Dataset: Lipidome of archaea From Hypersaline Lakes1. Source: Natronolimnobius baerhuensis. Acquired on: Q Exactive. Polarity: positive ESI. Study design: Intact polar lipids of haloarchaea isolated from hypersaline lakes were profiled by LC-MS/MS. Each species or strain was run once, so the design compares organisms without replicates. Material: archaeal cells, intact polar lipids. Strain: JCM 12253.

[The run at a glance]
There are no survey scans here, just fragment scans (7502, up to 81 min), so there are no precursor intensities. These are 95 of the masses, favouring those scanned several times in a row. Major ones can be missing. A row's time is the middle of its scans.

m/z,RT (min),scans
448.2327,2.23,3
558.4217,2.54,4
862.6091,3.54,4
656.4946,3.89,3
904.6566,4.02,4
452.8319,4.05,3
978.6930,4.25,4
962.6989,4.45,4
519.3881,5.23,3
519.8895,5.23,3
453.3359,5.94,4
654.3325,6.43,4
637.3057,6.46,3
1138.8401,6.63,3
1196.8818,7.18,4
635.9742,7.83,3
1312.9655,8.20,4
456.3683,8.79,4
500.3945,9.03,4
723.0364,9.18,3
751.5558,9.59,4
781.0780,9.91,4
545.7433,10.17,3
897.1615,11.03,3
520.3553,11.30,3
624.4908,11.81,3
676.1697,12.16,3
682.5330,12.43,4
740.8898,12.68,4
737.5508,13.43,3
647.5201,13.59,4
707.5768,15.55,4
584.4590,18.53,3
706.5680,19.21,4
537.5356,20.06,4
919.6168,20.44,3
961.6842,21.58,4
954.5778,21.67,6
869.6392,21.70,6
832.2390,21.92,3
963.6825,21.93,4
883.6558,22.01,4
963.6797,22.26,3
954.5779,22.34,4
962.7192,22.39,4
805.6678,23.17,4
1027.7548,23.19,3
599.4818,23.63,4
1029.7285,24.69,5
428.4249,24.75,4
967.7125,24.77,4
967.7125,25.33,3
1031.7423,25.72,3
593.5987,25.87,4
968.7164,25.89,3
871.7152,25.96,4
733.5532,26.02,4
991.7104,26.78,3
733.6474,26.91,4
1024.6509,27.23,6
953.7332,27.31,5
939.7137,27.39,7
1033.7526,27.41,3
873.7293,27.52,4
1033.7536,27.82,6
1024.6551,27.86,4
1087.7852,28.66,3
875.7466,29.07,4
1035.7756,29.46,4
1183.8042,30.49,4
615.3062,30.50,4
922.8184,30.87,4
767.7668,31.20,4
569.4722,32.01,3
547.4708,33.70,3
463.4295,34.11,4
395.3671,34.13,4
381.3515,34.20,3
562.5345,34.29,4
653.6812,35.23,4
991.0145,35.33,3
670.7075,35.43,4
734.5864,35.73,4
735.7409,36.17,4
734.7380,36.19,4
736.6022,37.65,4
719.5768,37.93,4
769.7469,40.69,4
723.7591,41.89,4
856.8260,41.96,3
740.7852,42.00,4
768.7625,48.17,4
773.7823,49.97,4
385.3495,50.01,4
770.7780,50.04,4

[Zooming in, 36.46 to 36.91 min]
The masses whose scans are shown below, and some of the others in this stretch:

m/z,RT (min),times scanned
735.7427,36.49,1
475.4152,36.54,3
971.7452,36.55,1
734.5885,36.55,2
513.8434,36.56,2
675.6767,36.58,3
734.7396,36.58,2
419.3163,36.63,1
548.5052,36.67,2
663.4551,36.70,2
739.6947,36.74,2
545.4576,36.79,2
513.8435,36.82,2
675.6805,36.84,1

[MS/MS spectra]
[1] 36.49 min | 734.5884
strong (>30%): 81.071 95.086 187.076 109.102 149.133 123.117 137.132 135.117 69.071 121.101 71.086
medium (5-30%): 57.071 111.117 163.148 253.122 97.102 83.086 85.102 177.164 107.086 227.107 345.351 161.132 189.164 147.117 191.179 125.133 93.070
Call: Ion C51H76NO2+, likely [M+NH4]+ of C51H72O2; structure open. Estimated probability 0.96. Likely class: Prenol lipids.
Assigned peaks:
- 57.071 = C4H9+
- 69.071 = C5H9+
- 71.086 = C5H11+
- 81.071 = C6H9+
- 83.086 = C6H11+
- 85.102 = C6H13+
- 93.070 = C7H9+
- 95.086 = C7H11+
- 97.102 = C7H13+
- 107.086 = C8H11+
- 109.102 = C8H13+
- 111.117 = C8H15+
- 121.101 = C9H13+
- 123.117 = C9H15+
- 125.133 = C9H17+
- 135.117 = C10H15+
- 137.132 = C10H17+
- 147.117 = C11H15+
- 149.133 = C11H17+
- 161.132 = C12H17+
- 163.148 = C12H19+
- 177.164 = C13H21+
- 187.076 = C12H11O2+
- 189.164 = C14H21+
- 191.179 = C14H23+
- 227.107 = C15H15O2+
Structure candidates for C51H72O2 [M+NH4]+, most likely first:
- MK-8, CC(C)=CCCC(C)=CCCC(C)=CCCC(C)=CCCC(C)=CCCC(C)=CCCC(C)=CCCC(C)=CCC1=C(C)C(=O)c2ccccc2C1=O 0.29
- CC(C)=CCCC(C)=CCCC(C)=CCCC(C)=CCCC(C)=CCCC(C)=CCCC(C)=CCCC(C)=CCC1=CC(=O)c2c(C)cccc2C1=O 0.07
- CCC(C)=CCCC(C)=CCCC(C)=CCCC(C)=CCCC(C)=CCCC(C)=CCCC(C)=CCCC(C)=CCC1=CC(=O)c2ccccc2C1=O 0.05
- none of these 0.59

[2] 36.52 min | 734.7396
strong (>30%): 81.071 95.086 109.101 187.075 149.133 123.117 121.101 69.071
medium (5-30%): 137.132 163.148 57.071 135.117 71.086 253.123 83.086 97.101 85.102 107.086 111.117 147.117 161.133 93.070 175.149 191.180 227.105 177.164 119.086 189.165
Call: Formula candidates: C48H96NO3+ 0.73. If C48H96NO3+: assigned ions: 191.180 C14H23+, 189.165 C14H21+, 177.164 C13H21+, 175.149 C13H19+, 163.148 C12H19+, 161.133 C12H17+, 149.133 C11H17+, 147.117 C11H15+, 137.132 C10H17+, 135.117 C10H15+, 123.117 C9H15+, 121.101 C9H13+, 119.086 C9H11+, 111.117 C8H15+, 109.101 C8H13+, 107.086 C8H11+, 97.101 C7H13+, 95.086 C7H11+, 93.070 C7H9+, 85.102 C6H13+, 83.086 C6H11+, 81.071 C6H9+, 71.086 C5H11+, 69.071 C5H9+, 57.071 C4H9+. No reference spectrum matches.

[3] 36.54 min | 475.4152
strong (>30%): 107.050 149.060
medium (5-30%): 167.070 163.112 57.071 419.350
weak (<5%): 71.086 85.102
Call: Likely octadecyl 3-(3-tert-butyl-4-hydroxyphenyl)propanoate, CCCCCCCCCCCCCCCCCCOC(=O)CCc1ccc(O)c(C(C)(C)C)c1 or a close isomer (C31H54O3, [M+H]+). Estimated probability 0.71. Likely class: Fatty Acyls.
Assigned peaks:
- 57.071 = C4H9+
- 71.086 = C5H11+
- 85.102 = C6H13+
- 107.050 = C7H7O+
- 149.060 = C9H9O2+
- 163.112 = C11H15O+
- 167.070 = C9H11O3+

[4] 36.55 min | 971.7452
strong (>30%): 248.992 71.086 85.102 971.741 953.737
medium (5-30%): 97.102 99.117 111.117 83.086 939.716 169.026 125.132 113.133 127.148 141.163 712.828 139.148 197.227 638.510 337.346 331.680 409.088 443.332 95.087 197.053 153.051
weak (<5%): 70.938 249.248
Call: Mass differences fit H2O to 953.737. Fragments with one fitting formula: 127.148 C9H19+, 125.132 C9H17+, 113.133 C8H17+, 111.117 C8H15+, 99.117 C7H15+, 97.102 C7H13+, 85.102 C6H13+, 83.086 C6H11+, 71.086 C5H11+. No confident formula. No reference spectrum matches.

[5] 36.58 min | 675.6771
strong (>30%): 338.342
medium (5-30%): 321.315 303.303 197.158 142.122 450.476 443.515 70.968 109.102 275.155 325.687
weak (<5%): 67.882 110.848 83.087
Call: Composition C44H87N2O2+; not identified further.

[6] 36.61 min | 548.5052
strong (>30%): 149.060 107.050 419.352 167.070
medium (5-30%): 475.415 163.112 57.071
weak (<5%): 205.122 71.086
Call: Likely Irganox 1076, CCCCCCCCCCCCCCCCCCOC(=O)CCc1cc(C(C)(C)C)c(O)c(C(C)(C)C)c1 or a close isomer (C35H62O3, [M+NH4]+). Estimated probability 0.73. Likely class: Fatty Acyls.
Assigned peaks:
- 57.071 = C4H9+
- 71.086 = C5H11+
- 107.050 = C7H7O+
- 149.060 = C9H9O2+
- 163.112 = C11H15O+
- 167.070 = C9H11O3+
- 205.122 = C13H17O2+

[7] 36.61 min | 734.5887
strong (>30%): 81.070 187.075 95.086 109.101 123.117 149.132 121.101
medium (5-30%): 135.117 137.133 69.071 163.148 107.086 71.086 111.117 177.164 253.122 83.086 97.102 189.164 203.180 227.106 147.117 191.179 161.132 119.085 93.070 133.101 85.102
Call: Ion C51H76NO2+, likely [M+NH4]+ of C51H72O2; structure open. Estimated probability 0.96. Likely class: Prenol lipids.
Assigned peaks:
- 69.071 = C5H9+
- 71.086 = C5H11+
- 81.070 = C6H9+
- 83.086 = C6H11+
- 85.102 = C6H13+
- 93.070 = C7H9+
- 95.086 = C7H11+
- 97.102 = C7H13+
- 107.086 = C8H11+
- 109.101 = C8H13+
- 111.117 = C8H15+
- 119.085 = C9H11+
- 121.101 = C9H13+
- 123.117 = C9H15+
- 133.101 = C10H13+
- 135.117 = C10H15+
- 137.133 = C10H17+
- 147.117 = C11H15+
- 149.132 = C11H17+
- 161.132 = C12H17+
- 177.164 = C13H21+
- 187.075 = C12H11O2+
- 189.164 = C14H21+
- 191.179 = C14H23+
- 203.180 = C15H23+
Structure candidates for C51H72O2 [M+NH4]+, most likely first:
- MK-8, CC(C)=CCCC(C)=CCCC(C)=CCCC(C)=CCCC(C)=CCCC(C)=CCCC(C)=CCCC(C)=CCC1=C(C)C(=O)c2ccccc2C1=O 0.29
- CC(C)=CCCC(C)=CCCC(C)=CCCC(C)=CCCC(C)=CCCC(C)=CCCC(C)=CCCC(C)=CCC1=CC(=O)c2c(C)cccc2C1=O 0.07
- CCC(C)=CCCC(C)=CCCC(C)=CCCC(C)=CCCC(C)=CCCC(C)=CCCC(C)=CCCC(C)=CCC1=CC(=O)c2ccccc2C1=O 0.05
- none of these 0.59

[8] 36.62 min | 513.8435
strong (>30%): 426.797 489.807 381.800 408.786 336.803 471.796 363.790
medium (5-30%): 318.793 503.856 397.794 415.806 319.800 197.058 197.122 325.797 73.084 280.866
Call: Reads as inorganic or metal-containing ion. Estimated probability 0.80.

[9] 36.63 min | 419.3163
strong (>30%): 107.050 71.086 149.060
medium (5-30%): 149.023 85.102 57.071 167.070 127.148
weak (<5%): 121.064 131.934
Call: Ion C26H43O4+, likely [M+H]+ of C26H42O4; structure open. Estimated probability 0.96.
Assigned peaks:
- 57.071 = C4H9+
- 71.086 = C5H11+
- 85.102 = C6H13+
- 107.050 = C7H7O+
- 121.064 = C8H9O+
- 127.148 = C9H19+
- 149.023 = C8H5O3+
- 149.060 = C9H9O2+
- 167.070 = C9H11O3+

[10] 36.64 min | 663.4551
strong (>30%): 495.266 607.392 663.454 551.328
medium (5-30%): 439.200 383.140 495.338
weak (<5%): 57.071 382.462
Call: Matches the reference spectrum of Tris(2,4-di-tert-butylphenyl)phosphate. Formula C42H63O4P, ion [M+H]+, structure CC(C)(C)c1cc(C(C)(C)C)ccc1OP(=O)(Oc1ccc(C(C)(C)C)cc1C(C)(C)C)Oc1ccc(C(C)(C)C)cc1C(C)(C)C. Class: Organic acids and derivatives / Organic phosphoric acids and derivatives.
Assigned peaks:
- 607.392 = C38H56O4P+ (loss of C4H8)
- 663.454 = C42H64O4P+ (precursor)

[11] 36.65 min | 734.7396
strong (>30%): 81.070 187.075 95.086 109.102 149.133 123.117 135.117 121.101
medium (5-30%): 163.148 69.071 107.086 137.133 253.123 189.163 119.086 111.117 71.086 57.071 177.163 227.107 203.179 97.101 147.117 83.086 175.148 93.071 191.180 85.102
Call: Fragments with one fitting formula: 163.148 C12H19+, 147.117 C11H15+, 137.133 C10H17+, 135.117 C10H15+, 123.117 C9H15+, 121.101 C9H13+, 119.086 C9H11+, 111.117 C8H15+, 109.102 C8H13+, 107.086 C8H11+, 97.101 C7H13+, 95.086 C7H11+, 93.071 C7H9+, 85.102 C6H13+, 83.086 C6H11+, 81.070 C6H9+, 71.086 C5H11+, 69.071 C5H9+. No confident formula. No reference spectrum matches.

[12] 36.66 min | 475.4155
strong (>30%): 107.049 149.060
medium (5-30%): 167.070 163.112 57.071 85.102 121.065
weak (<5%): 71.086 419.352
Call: Likely octadecyl 3-(3-tert-butyl-4-hydroxyphenyl)propanoate, CCCCCCCCCCCCCCCCCCOC(=O)CCc1ccc(O)c(C(C)(C)C)c1 or a close isomer (C31H54O3, [M+H]+). Estimated probability 0.71. Likely class: Fatty Acyls.
Assigned peaks:
- 57.071 = C4H9+
- 71.086 = C5H11+
- 85.102 = C6H13+
- 107.049 = C7H7O+
- 121.065 = C8H9O+
- 149.060 = C9H9O2+
- 163.112 = C11H15O+
- 167.070 = C9H11O3+

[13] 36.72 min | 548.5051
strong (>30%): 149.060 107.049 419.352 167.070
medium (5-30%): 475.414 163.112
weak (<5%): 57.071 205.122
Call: Likely Irganox 1076, CCCCCCCCCCCCCCCCCCOC(=O)CCc1cc(C(C)(C)C)c(O)c(C(C)(C)C)c1 or a close isomer (C35H62O3, [M+NH4]+). Estimated probability 0.73. Likely class: Fatty Acyls.
Assigned peaks:
- 57.071 = C4H9+
- 107.049 = C7H7O+
- 149.060 = C9H9O2+
- 163.112 = C11H15O+
- 167.070 = C9H11O3+

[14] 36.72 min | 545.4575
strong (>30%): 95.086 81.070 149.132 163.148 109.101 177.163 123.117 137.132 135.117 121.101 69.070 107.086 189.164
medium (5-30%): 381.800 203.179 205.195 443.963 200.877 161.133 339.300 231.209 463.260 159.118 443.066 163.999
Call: Ion formula probably C35H61O4+. Estimated probability 0.83. Likely class: Prenol lipids.
Assigned peaks:
- 69.070 = C5H9+
- 81.070 = C6H9+
- 95.086 = C7H11+
- 107.086 = C8H11+
- 109.101 = C8H13+
- 121.101 = C9H13+
- 123.117 = C9H15+
- 135.117 = C10H15+
- 137.132 = C10H17+
- 149.132 = C11H17+
- 159.118 = C12H15+
- 161.133 = C12H17+
- 163.148 = C12H19+
- 189.164 = C14H21+
- 205.195 = C15H25+

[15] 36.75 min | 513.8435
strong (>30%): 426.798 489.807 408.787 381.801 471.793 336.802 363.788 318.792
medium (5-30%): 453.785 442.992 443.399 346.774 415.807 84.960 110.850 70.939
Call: Reads as inorganic or metal-containing ion. Estimated probability 0.80.

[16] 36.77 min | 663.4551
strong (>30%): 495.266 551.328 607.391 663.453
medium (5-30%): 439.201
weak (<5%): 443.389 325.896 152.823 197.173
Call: [M+H]+ of C42H63O4P, probably Tris(2,4-di-tert-butylphenyl)phosphate, CC(C)(C)c1ccc(OP(=O)(Oc2ccc(C(C)(C)C)cc2C(C)(C)C)Oc2ccc(C(C)(C)C)cc2C(C)(C)C)c(C(C)(C)C)c1.

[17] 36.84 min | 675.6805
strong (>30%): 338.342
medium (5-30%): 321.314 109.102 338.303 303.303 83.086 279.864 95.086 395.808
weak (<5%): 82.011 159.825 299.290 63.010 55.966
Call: The ion at 338.342 would be the monomer if this is a proton-bound dimer. Fragments with one fitting formula: 109.102 C8H13+, 95.086 C7H11+, 83.086 C6H11+. No confident formula. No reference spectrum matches.

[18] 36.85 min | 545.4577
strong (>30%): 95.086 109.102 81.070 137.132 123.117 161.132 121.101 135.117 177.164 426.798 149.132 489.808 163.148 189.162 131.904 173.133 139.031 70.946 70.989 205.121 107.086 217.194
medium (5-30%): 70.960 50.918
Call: Ion formula probably C35H61O4+. Estimated probability 0.61.
Assigned peaks:
- 81.070 = C6H9+
- 95.086 = C7H11+
- 107.086 = C8H11+
- 109.102 = C8H13+
- 121.101 = C9H13+
- 123.117 = C9H15+
- 135.117 = C10H15+
- 137.132 = C10H17+
- 149.132 = C11H17+
- 163.148 = C12H19+
- 173.133 = C13H17+
- 177.164 = C13H21+

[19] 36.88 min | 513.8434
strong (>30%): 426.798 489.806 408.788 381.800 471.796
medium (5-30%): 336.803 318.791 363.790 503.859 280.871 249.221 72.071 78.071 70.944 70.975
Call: Reads as inorganic or metal-containing ion. Estimated probability 0.80.

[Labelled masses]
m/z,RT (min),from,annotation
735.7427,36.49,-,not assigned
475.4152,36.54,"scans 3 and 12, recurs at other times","likely octadecyl 3-(3-tert-butyl-4-hydroxyphenyl)propanoate or an isomer, C31H54O3 [M+H]+, usually a lab contaminant (perhaps background, or a peak's tail)"
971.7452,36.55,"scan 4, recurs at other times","not assigned (perhaps background, or a peak's tail)"
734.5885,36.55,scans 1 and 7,probably C51H72O2 [M+NH4]+
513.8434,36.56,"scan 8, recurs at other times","probably an inorganic or metal-containing ion (perhaps background, or a peak's tail)"
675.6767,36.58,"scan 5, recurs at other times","probably C44H87N2O2+ (perhaps background, or a peak's tail)"
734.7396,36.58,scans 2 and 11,not assigned
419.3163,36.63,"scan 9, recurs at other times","probably C26H42O4 [M+H]+ (perhaps background, or a peak's tail)"
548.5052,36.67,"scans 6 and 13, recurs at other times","likely Irganox 1076 or an isomer, C35H62O3 [M+NH4]+, usually a lab contaminant (perhaps background, or a peak's tail)"
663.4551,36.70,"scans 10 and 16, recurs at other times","putatively Tris(2,4-di-tert-butylphenyl)phosphate, C42H63O4P [M+H]+, usually a lab contaminant (perhaps background, or a peak's tail)"
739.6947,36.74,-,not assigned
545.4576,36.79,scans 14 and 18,tentatively C35H61O4+
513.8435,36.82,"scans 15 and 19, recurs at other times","probably an inorganic or metal-containing ion (perhaps background, or a peak's tail)"
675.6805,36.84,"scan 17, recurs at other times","not assigned (perhaps background, or a peak's tail)"